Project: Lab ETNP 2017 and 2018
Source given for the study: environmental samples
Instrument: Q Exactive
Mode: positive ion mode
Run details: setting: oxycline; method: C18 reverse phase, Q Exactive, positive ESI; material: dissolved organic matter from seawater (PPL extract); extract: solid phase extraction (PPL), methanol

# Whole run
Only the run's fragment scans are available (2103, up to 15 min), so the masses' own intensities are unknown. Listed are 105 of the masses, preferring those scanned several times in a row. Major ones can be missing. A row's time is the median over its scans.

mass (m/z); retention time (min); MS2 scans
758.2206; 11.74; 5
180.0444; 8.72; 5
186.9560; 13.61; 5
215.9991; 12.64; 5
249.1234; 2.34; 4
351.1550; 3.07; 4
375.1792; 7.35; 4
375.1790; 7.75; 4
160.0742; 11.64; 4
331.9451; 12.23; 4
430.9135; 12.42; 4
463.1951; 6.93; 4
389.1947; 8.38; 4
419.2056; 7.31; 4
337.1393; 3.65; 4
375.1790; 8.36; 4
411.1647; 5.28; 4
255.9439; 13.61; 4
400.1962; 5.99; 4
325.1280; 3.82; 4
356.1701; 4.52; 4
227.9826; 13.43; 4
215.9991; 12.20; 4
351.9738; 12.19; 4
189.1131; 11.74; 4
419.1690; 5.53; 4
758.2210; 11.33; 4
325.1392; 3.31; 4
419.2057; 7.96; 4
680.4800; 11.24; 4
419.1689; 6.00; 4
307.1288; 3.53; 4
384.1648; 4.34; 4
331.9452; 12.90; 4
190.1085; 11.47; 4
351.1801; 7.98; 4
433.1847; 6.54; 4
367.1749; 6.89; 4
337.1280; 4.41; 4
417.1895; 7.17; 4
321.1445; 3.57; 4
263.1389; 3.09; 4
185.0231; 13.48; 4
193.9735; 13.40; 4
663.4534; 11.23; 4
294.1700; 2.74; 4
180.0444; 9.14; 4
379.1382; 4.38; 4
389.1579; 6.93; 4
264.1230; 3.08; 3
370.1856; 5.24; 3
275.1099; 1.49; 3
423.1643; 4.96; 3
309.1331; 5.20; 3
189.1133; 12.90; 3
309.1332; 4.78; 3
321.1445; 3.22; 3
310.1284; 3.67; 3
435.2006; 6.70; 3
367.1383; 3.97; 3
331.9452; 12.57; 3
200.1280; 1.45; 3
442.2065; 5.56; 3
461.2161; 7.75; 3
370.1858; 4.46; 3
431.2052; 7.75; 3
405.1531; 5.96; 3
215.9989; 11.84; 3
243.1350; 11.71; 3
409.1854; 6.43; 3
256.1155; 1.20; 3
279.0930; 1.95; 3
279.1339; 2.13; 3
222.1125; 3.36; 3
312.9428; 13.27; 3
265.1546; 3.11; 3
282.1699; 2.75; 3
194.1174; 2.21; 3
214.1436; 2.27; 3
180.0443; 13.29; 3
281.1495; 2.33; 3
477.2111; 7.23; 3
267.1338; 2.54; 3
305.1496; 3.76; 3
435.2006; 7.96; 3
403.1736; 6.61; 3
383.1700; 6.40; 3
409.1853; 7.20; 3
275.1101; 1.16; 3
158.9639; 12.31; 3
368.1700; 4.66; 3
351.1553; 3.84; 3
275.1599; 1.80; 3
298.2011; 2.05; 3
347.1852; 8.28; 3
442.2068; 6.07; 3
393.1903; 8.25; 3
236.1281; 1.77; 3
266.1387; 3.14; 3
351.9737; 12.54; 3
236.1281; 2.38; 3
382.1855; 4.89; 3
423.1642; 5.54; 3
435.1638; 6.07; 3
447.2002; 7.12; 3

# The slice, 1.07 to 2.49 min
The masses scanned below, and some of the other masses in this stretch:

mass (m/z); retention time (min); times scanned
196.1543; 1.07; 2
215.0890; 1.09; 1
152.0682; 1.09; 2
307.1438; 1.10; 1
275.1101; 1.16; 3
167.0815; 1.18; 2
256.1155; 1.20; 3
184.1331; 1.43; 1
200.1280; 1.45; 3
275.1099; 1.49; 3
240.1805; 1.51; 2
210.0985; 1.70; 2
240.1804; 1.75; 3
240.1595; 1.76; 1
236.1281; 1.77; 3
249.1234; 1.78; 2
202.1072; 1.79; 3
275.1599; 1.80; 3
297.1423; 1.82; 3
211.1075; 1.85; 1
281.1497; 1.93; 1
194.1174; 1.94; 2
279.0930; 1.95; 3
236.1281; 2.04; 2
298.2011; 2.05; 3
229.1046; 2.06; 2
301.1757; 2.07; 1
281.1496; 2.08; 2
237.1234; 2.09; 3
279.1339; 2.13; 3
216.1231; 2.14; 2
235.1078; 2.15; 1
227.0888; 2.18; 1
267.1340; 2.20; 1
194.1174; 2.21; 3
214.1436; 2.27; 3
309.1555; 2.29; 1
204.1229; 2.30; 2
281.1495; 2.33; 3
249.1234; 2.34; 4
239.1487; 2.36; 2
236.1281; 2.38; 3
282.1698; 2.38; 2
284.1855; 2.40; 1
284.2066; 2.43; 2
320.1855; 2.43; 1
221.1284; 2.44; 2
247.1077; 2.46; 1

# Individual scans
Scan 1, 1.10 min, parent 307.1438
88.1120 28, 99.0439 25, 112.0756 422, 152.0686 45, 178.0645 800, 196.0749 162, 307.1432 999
Level 4: C19H18N2O2 | [M+H]+.
Assigned peaks:
  112.0756 C6H10NO+
  178.0645 C13H8N+
  196.0749 C13H10NO+
  307.1432 precursor

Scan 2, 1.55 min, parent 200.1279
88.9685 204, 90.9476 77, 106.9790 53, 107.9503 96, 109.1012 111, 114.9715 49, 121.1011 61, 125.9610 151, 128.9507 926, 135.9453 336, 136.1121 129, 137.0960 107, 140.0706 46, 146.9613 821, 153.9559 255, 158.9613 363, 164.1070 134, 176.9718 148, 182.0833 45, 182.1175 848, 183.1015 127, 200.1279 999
Composition C10H18NO3+; not identified further. Some main peaks are unassigned, so the spectrum may be mixed.

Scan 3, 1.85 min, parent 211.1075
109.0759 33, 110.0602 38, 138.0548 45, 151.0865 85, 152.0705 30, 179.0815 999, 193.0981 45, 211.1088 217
Composition C10H15N2O3+; not identified further.
Assigned peaks:
  138.0548 C7H8NO2+
  151.0865 C8H11N2O+
  179.0815 C9H11N2O2+
  193.0981 C10H13N2O2+
  211.1088 precursor

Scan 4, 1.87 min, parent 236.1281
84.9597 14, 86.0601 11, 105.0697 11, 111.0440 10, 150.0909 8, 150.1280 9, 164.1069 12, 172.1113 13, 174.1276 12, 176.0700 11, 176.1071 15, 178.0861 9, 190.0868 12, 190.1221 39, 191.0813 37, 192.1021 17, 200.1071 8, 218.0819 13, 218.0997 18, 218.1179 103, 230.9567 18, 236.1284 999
Composition C13H18NO3+; not identified further.
Assigned peaks:
  86.0601 C4H8NO+
  105.0697 C8H9+
  111.0440 C6H7O2+
  150.0909 C9H12NO+
  150.1280 C10H16N+
  164.1069 C10H14NO+
  172.1113 C12H14N+
  174.1276 C12H16N+
  176.0700 C10H10NO2+
  176.1071 C11H14NO+
  178.0861 C10H12NO2+
  190.0868 C11H12NO2+
  190.1221 C12H16NO+
  192.1021 C11H14NO2+
  200.1071 C13H14NO+
  218.1179 C13H16NO2+
  236.1284 precursor
Candidates for C13H17NO3 [M+H]+, with the chance of each:
  Virosine B, O=C1C=C2CC3C(O)CC2(O1)C1CCCCN31, p=19%
  O=C1C=C2C(O)CC3CC2(O1)C1CCCCN31, p=5%
  O=C1C=C2CC(O)C3CC2(O1)C1CCCCN31, p=5%
  CC1=CC2(CCCCN3C(=O)CCC32)OC1=O, p=4%
  none of these, p=67%

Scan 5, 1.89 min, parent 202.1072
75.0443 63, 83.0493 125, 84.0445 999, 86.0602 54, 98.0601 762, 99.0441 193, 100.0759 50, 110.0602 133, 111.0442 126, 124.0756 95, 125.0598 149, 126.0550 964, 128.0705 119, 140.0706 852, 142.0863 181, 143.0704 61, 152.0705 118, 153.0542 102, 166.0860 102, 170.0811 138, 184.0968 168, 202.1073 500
Composition C9H16NO4+; not identified further.
Assigned peaks:
  75.0443 C3H7O2+
  83.0493 C5H7O+
  84.0445 C4H6NO+
  86.0602 C4H8NO+
  98.0601 C5H8NO+
  99.0441 C5H7O2+
  100.0759 C5H10NO+
  110.0602 C6H8NO+
  111.0442 C6H7O2+
  124.0756 C7H10NO+
  125.0598 C7H9O2+
  126.0550 C6H8NO2+
  128.0705 C6H10NO2+
  140.0706 C7H10NO2+
  142.0863 C7H12NO2+
  143.0704 C7H11O3+
  152.0705 C8H10NO2+
  153.0542 C8H9O3+
  166.0860 C9H12NO2+
  170.0811 C8H12NO3+
  184.0968 C9H14NO3+
  202.1073 precursor

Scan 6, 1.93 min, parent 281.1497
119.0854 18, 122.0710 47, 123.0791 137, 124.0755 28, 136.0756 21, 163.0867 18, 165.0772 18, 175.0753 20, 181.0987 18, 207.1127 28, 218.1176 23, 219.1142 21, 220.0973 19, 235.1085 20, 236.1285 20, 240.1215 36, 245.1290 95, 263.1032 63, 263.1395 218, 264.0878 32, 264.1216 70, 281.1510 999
Composition C14H21N2O4+; not identified further.
Assigned peaks:
  119.0854 C9H11+
  124.0755 C7H10NO+
  136.0756 C8H10NO+
  163.0867 C9H11N2O+
  175.0753 C11H11O2+
  207.1127 C11H15N2O2+
  218.1176 C13H16NO2+
  220.0973 C12H14NO3+
  235.1085 C12H15N2O3+
  236.1285 C13H18NO3+
  245.1290 C14H17N2O2+
  263.1395 C14H19N2O3+
  281.1510 precursor

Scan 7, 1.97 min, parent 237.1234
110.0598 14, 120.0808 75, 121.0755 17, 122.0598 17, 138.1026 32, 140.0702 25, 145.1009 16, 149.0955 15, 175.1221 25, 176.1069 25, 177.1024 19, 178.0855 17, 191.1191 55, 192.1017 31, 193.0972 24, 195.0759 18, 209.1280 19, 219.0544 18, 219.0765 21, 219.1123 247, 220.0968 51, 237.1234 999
Composition C12H17N2O3+; not identified further.
Assigned peaks:
  110.0598 C6H8NO+
  120.0808 C8H10N+
  121.0755 C7H9N2+
  122.0598 C7H8NO+
  140.0702 C7H10NO2+
  145.1009 C11H13+
  149.0955 C10H13O+
  175.1221 C11H15N2+
  176.1069 C11H14NO+
  177.1024 C10H13N2O+
  178.0855 C10H12NO2+
  192.1017 C11H14NO2+
  193.0972 C10H13N2O2+
  195.0759 C9H11N2O3+
  209.1280 C11H17N2O2+
  219.1123 C12H15N2O2+
  220.0968 C12H14NO3+
  237.1234 precursor

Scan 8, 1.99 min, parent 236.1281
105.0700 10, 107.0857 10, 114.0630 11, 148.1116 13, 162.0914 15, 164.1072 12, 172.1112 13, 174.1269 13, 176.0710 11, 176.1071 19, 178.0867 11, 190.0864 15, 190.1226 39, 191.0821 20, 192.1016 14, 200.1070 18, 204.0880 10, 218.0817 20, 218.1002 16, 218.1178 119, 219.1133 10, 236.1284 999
Ion C13H18NO3+, likely [M+H]+ of C13H17NO3; structure open.
Assigned peaks:
  105.0700 C8H9+
  107.0857 C8H11+
  148.1116 C10H14N+
  162.0914 C10H12NO+
  164.1072 C10H14NO+
  172.1112 C12H14N+
  174.1269 C12H16N+
  176.0710 C10H10NO2+
  176.1071 C11H14NO+
  178.0867 C10H12NO2+
  190.0864 C11H12NO2+
  190.1226 C12H16NO+
  192.1016 C11H14NO2+
  200.1070 C13H14NO+
  218.1178 C13H16NO2+
  236.1284 precursor
Candidates for C13H17NO3 [M+H]+, with the chance of each:
  CC1=CC2(CCCCN3C(=O)CCC32)OC1=O, p=7%
  Virosine B, O=C1C=C2CC3C(O)CC2(O1)C1CCCCN31, p=5%
  Pandamarilactam 3x, CC1=CC(=CCCCN2CCCC2=O)OC1=O, p=4%
  none of these, p=84%

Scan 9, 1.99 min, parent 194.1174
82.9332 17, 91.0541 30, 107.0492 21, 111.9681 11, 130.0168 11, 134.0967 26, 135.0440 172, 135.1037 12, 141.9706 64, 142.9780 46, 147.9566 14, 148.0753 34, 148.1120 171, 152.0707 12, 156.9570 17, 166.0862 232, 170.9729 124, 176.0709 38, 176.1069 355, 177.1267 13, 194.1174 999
Composition C11H16NO2+; not identified further.
Assigned peaks:
  91.0541 C7H7+
  107.0492 C7H7O+
  134.0967 C9H12N+
  135.0440 C8H7O2+
  148.0753 C9H10NO+
  148.1120 C10H14N+
  166.0862 C9H12NO2+
  176.1069 C11H14NO+
  194.1174 precursor

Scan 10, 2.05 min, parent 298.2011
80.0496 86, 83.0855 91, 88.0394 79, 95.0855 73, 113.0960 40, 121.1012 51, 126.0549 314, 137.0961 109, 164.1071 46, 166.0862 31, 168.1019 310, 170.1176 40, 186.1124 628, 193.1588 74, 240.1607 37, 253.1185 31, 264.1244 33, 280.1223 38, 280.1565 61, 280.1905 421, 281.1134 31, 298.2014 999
Composition C16H28NO4+; not identified further.
Assigned peaks:
  80.0496 C5H6N+
  83.0855 C6H11+
  88.0394 C3H6NO2+
  95.0855 C7H11+
  113.0960 C7H13O+
  121.1012 C9H13+
  126.0549 C6H8NO2+
  137.0961 C9H13O+
  164.1071 C10H14NO+
  166.0862 C9H12NO2+
  168.1019 C9H14NO2+
  170.1176 C9H16NO2+
  186.1124 C9H16NO3+
  193.1588 C13H21O+
  280.1905 C16H26NO3+
  298.2014 precursor

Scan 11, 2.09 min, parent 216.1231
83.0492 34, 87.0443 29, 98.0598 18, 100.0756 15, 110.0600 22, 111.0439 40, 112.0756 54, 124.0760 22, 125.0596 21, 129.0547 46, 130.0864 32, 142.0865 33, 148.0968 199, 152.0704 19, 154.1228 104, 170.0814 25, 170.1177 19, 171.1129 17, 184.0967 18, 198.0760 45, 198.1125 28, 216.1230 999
Composition C10H18NO4+; not identified further.
Assigned peaks:
  83.0492 C5H7O+
  87.0443 C4H7O2+
  98.0598 C5H8NO+
  100.0756 C5H10NO+
  110.0600 C6H8NO+
  111.0439 C6H7O2+
  112.0756 C6H10NO+
  124.0760 C7H10NO+
  125.0596 C7H9O2+
  129.0547 C6H9O3+
  130.0864 C6H12NO2+
  142.0865 C7H12NO2+
  148.0968 C6H14NO3+
  152.0704 C8H10NO2+
  154.1228 C9H16NO+
  170.0814 C8H12NO3+
  170.1177 C9H16NO2+
  184.0967 C9H14NO3+
  198.1125 C10H16NO3+
  216.1230 precursor

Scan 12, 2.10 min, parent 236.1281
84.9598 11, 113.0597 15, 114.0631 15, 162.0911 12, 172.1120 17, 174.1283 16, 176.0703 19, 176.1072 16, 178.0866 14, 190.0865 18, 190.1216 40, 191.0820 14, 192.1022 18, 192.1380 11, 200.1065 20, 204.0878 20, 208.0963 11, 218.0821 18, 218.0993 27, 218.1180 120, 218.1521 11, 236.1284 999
Composition C13H18NO3+; not identified further.
Assigned peaks:
  113.0597 C6H9O2+
  162.0911 C10H12NO+
  172.1120 C12H14N+
  174.1283 C12H16N+
  176.0703 C10H10NO2+
  176.1072 C11H14NO+
  178.0866 C10H12NO2+
  190.0865 C11H12NO2+
  192.1022 C11H14NO2+
  192.1380 C12H18NO+
  200.1065 C13H14NO+
  208.0963 C11H14NO3+
  218.1180 C13H16NO2+
  236.1284 precursor
Candidates for C13H17NO3 [M+H]+, with the chance of each:
  Virosine B, O=C1C=C2CC3C(O)CC2(O1)C1CCCCN31, p=13%
  O=C1C=C2CC(O)C3CC2(O1)C1CCCCN31, p=5%
  none of these, p=82%

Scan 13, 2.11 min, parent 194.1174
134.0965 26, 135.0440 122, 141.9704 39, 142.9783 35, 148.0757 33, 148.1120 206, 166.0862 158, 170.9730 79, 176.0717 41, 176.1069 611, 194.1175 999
Composition C11H16NO2+; not identified further.
Assigned peaks:
  134.0965 C9H12N+
  135.0440 C8H7O2+
  148.0757 C9H10NO+
  148.1120 C10H14N+
  166.0862 C9H12NO2+
  176.1069 C11H14NO+
  194.1175 precursor

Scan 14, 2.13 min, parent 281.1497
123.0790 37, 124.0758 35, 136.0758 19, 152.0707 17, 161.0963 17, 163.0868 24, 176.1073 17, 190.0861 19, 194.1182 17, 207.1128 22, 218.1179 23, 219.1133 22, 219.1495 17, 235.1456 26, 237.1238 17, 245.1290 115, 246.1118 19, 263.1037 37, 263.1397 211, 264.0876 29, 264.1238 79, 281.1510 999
Composition C14H21N2O4+; not identified further.
Assigned peaks:
  124.0758 C7H10NO+
  136.0758 C8H10NO+
  152.0707 C8H10NO2+
  161.0963 C11H13O+
  163.0868 C9H11N2O+
  176.1073 C11H14NO+
  190.0861 C11H12NO2+
  194.1182 C11H16NO2+
  207.1128 C11H15N2O2+
  218.1179 C13H16NO2+
  219.1133 C12H15N2O2+
  219.1495 C13H19N2O+
  237.1238 C12H17N2O3+
  245.1290 C14H17N2O2+
  246.1118 C14H16NO3+
  263.1397 C14H19N2O3+
  264.1238 C14H18NO4+
  281.1510 precursor

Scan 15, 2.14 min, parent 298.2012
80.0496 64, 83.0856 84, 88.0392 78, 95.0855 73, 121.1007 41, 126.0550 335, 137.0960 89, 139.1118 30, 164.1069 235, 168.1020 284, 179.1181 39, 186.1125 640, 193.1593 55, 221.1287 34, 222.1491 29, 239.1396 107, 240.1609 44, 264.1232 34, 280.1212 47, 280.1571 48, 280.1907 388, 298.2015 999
Composition C16H28NO4+; not identified further.
Assigned peaks:
  80.0496 C5H6N+
  83.0856 C6H11+
  88.0392 C3H6NO2+
  95.0855 C7H11+
  121.1007 C9H13+
  126.0550 C6H8NO2+
  137.0960 C9H13O+
  139.1118 C9H15O+
  164.1069 C10H14NO+
  168.1020 C9H14NO2+
  186.1125 C9H16NO3+
  193.1593 C13H21O+
  222.1491 C13H20NO2+
  280.1907 C16H26NO3+
  298.2015 precursor

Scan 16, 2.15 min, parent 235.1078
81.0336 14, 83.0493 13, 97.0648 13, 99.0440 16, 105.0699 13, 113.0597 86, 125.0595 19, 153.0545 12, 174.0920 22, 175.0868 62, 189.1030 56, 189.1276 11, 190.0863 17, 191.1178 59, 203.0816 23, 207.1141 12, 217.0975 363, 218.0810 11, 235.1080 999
Composition C12H15N2O3+; not identified further.
Assigned peaks:
  99.0440 C5H7O2+
  113.0597 C6H9O2+
  125.0595 C7H9O2+
  174.0920 C11H12NO+
  175.0868 C10H11N2O+
  189.1030 C11H13N2O+
  190.0863 C11H12NO2+
  191.1178 C11H15N2O+
  203.0816 C11H11N2O2+
  217.0975 C12H13N2O2+
  235.1080 precursor

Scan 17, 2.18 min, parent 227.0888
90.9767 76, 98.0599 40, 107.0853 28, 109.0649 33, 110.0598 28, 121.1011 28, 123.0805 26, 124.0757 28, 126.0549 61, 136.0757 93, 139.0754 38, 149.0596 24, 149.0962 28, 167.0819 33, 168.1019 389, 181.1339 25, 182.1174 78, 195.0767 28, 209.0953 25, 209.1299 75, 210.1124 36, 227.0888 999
By mass alone: 167.0819 C8H11N2O2+, 136.0757 C8H10NO+, 124.0757 C7H10NO+, 110.0598 C6H8NO+, 98.0599 C5H8NO+. Often a marker: 136.0757 (tyrosine immonium); isomers are possible.

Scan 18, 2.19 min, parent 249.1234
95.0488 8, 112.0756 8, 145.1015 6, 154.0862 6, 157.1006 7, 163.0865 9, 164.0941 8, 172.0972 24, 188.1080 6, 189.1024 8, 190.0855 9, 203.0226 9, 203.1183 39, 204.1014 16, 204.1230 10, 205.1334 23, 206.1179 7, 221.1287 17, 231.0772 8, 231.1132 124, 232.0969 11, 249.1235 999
Composition C13H17N2O3+; not identified further.
Assigned peaks:
  95.0488 C6H7O+
  112.0756 C6H10NO+
  145.1015 C11H13+
  154.0862 C8H12NO2+
  157.1006 C12H13+
  163.0865 C9H11N2O+
  172.0972 C8H14NO3+
  189.1024 C11H13N2O+
  190.0855 C11H12NO2+
  203.1183 C12H15N2O+
  204.1014 C12H14NO2+
  205.1334 C12H17N2O+
  206.1179 C12H16NO2+
  221.1287 C12H17N2O2+
  231.1132 C13H15N2O2+
  232.0969 C13H14NO3+
  249.1235 precursor

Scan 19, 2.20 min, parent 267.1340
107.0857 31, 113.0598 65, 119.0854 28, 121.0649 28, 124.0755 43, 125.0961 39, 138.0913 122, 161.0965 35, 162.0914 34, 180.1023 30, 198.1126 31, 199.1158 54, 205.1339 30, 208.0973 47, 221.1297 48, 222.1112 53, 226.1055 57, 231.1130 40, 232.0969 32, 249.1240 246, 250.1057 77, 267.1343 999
Composition C13H19N2O4+; not identified further.
Assigned peaks:
  107.0857 C8H11+
  113.0598 C6H9O2+
  119.0854 C9H11+
  121.0649 C8H9O+
  124.0755 C7H10NO+
  125.0961 C8H13O+
  138.0913 C8H12NO+
  161.0965 C11H13O+
  162.0914 C10H12NO+
  180.1023 C10H14NO2+
  198.1126 C10H16NO3+
  205.1339 C12H17N2O+
  208.0973 C11H14NO3+
  231.1130 C13H15N2O2+
  232.0969 C13H14NO3+
  249.1240 C13H17N2O3+
  267.1343 precursor

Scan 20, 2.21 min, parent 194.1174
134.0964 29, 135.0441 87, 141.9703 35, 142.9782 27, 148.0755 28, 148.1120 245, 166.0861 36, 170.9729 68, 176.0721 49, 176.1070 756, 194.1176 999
Composition C11H16NO2+; not identified further.
Assigned peaks:
  135.0441 C8H7O2+
  148.1120 C10H14N+
  166.0861 C9H12NO2+
  176.1070 C11H14NO+
  194.1176 precursor

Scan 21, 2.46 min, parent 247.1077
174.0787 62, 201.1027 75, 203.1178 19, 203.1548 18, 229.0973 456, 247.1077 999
Ion C13H15N2O3+, likely [M+H]+ of C13H14N2O3; structure open.
Assigned peaks:
  174.0787 C10H10N2O+•
  201.1027 C12H13N2O+
  203.1178 C12H15N2O+
  229.0973 C13H13N2O2+
  247.1077 precursor

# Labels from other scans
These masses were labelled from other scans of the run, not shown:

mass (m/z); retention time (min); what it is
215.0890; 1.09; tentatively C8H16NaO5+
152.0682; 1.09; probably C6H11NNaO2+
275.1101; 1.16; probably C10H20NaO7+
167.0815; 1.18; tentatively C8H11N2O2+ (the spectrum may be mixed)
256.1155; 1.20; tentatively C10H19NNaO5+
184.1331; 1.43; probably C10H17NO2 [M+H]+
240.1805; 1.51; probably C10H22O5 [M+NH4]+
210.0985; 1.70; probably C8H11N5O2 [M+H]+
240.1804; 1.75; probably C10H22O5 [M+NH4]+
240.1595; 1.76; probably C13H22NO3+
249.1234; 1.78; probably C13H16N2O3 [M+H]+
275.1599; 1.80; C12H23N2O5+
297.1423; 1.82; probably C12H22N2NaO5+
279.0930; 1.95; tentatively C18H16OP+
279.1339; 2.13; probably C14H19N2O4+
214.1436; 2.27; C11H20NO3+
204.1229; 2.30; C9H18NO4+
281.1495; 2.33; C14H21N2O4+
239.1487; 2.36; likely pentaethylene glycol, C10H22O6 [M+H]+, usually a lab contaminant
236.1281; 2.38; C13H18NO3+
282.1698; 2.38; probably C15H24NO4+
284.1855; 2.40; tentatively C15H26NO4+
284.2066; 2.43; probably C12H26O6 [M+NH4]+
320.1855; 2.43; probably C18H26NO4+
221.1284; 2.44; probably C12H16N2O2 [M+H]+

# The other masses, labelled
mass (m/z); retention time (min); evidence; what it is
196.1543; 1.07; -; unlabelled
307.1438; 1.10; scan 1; probably C19H18N2O2 [M+H]+
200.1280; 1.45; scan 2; probably C10H18NO3+ (the spectrum may be mixed)
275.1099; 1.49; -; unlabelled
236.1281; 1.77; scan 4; C13H18NO3+
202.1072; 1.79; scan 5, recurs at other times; C9H16NO4+ (perhaps background, or a peak's tail)
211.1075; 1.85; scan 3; C10H15N2O3+
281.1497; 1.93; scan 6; C14H21N2O4+
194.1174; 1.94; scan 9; C11H16NO2+
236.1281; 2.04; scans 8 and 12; probably C13H17NO3 [M+H]+
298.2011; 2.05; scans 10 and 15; C16H28NO4+
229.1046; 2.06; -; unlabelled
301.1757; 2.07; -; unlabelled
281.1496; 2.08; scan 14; C14H21N2O4+
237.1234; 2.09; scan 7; C12H17N2O3+
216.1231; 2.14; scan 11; C10H18NO4+
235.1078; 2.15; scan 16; C12H15N2O3+
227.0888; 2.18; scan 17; unlabelled
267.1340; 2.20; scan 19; C13H19N2O4+
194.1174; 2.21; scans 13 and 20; C11H16NO2+
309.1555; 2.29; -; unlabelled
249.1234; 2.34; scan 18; C13H17N2O3+
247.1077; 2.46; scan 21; probably C13H14N2O3 [M+H]+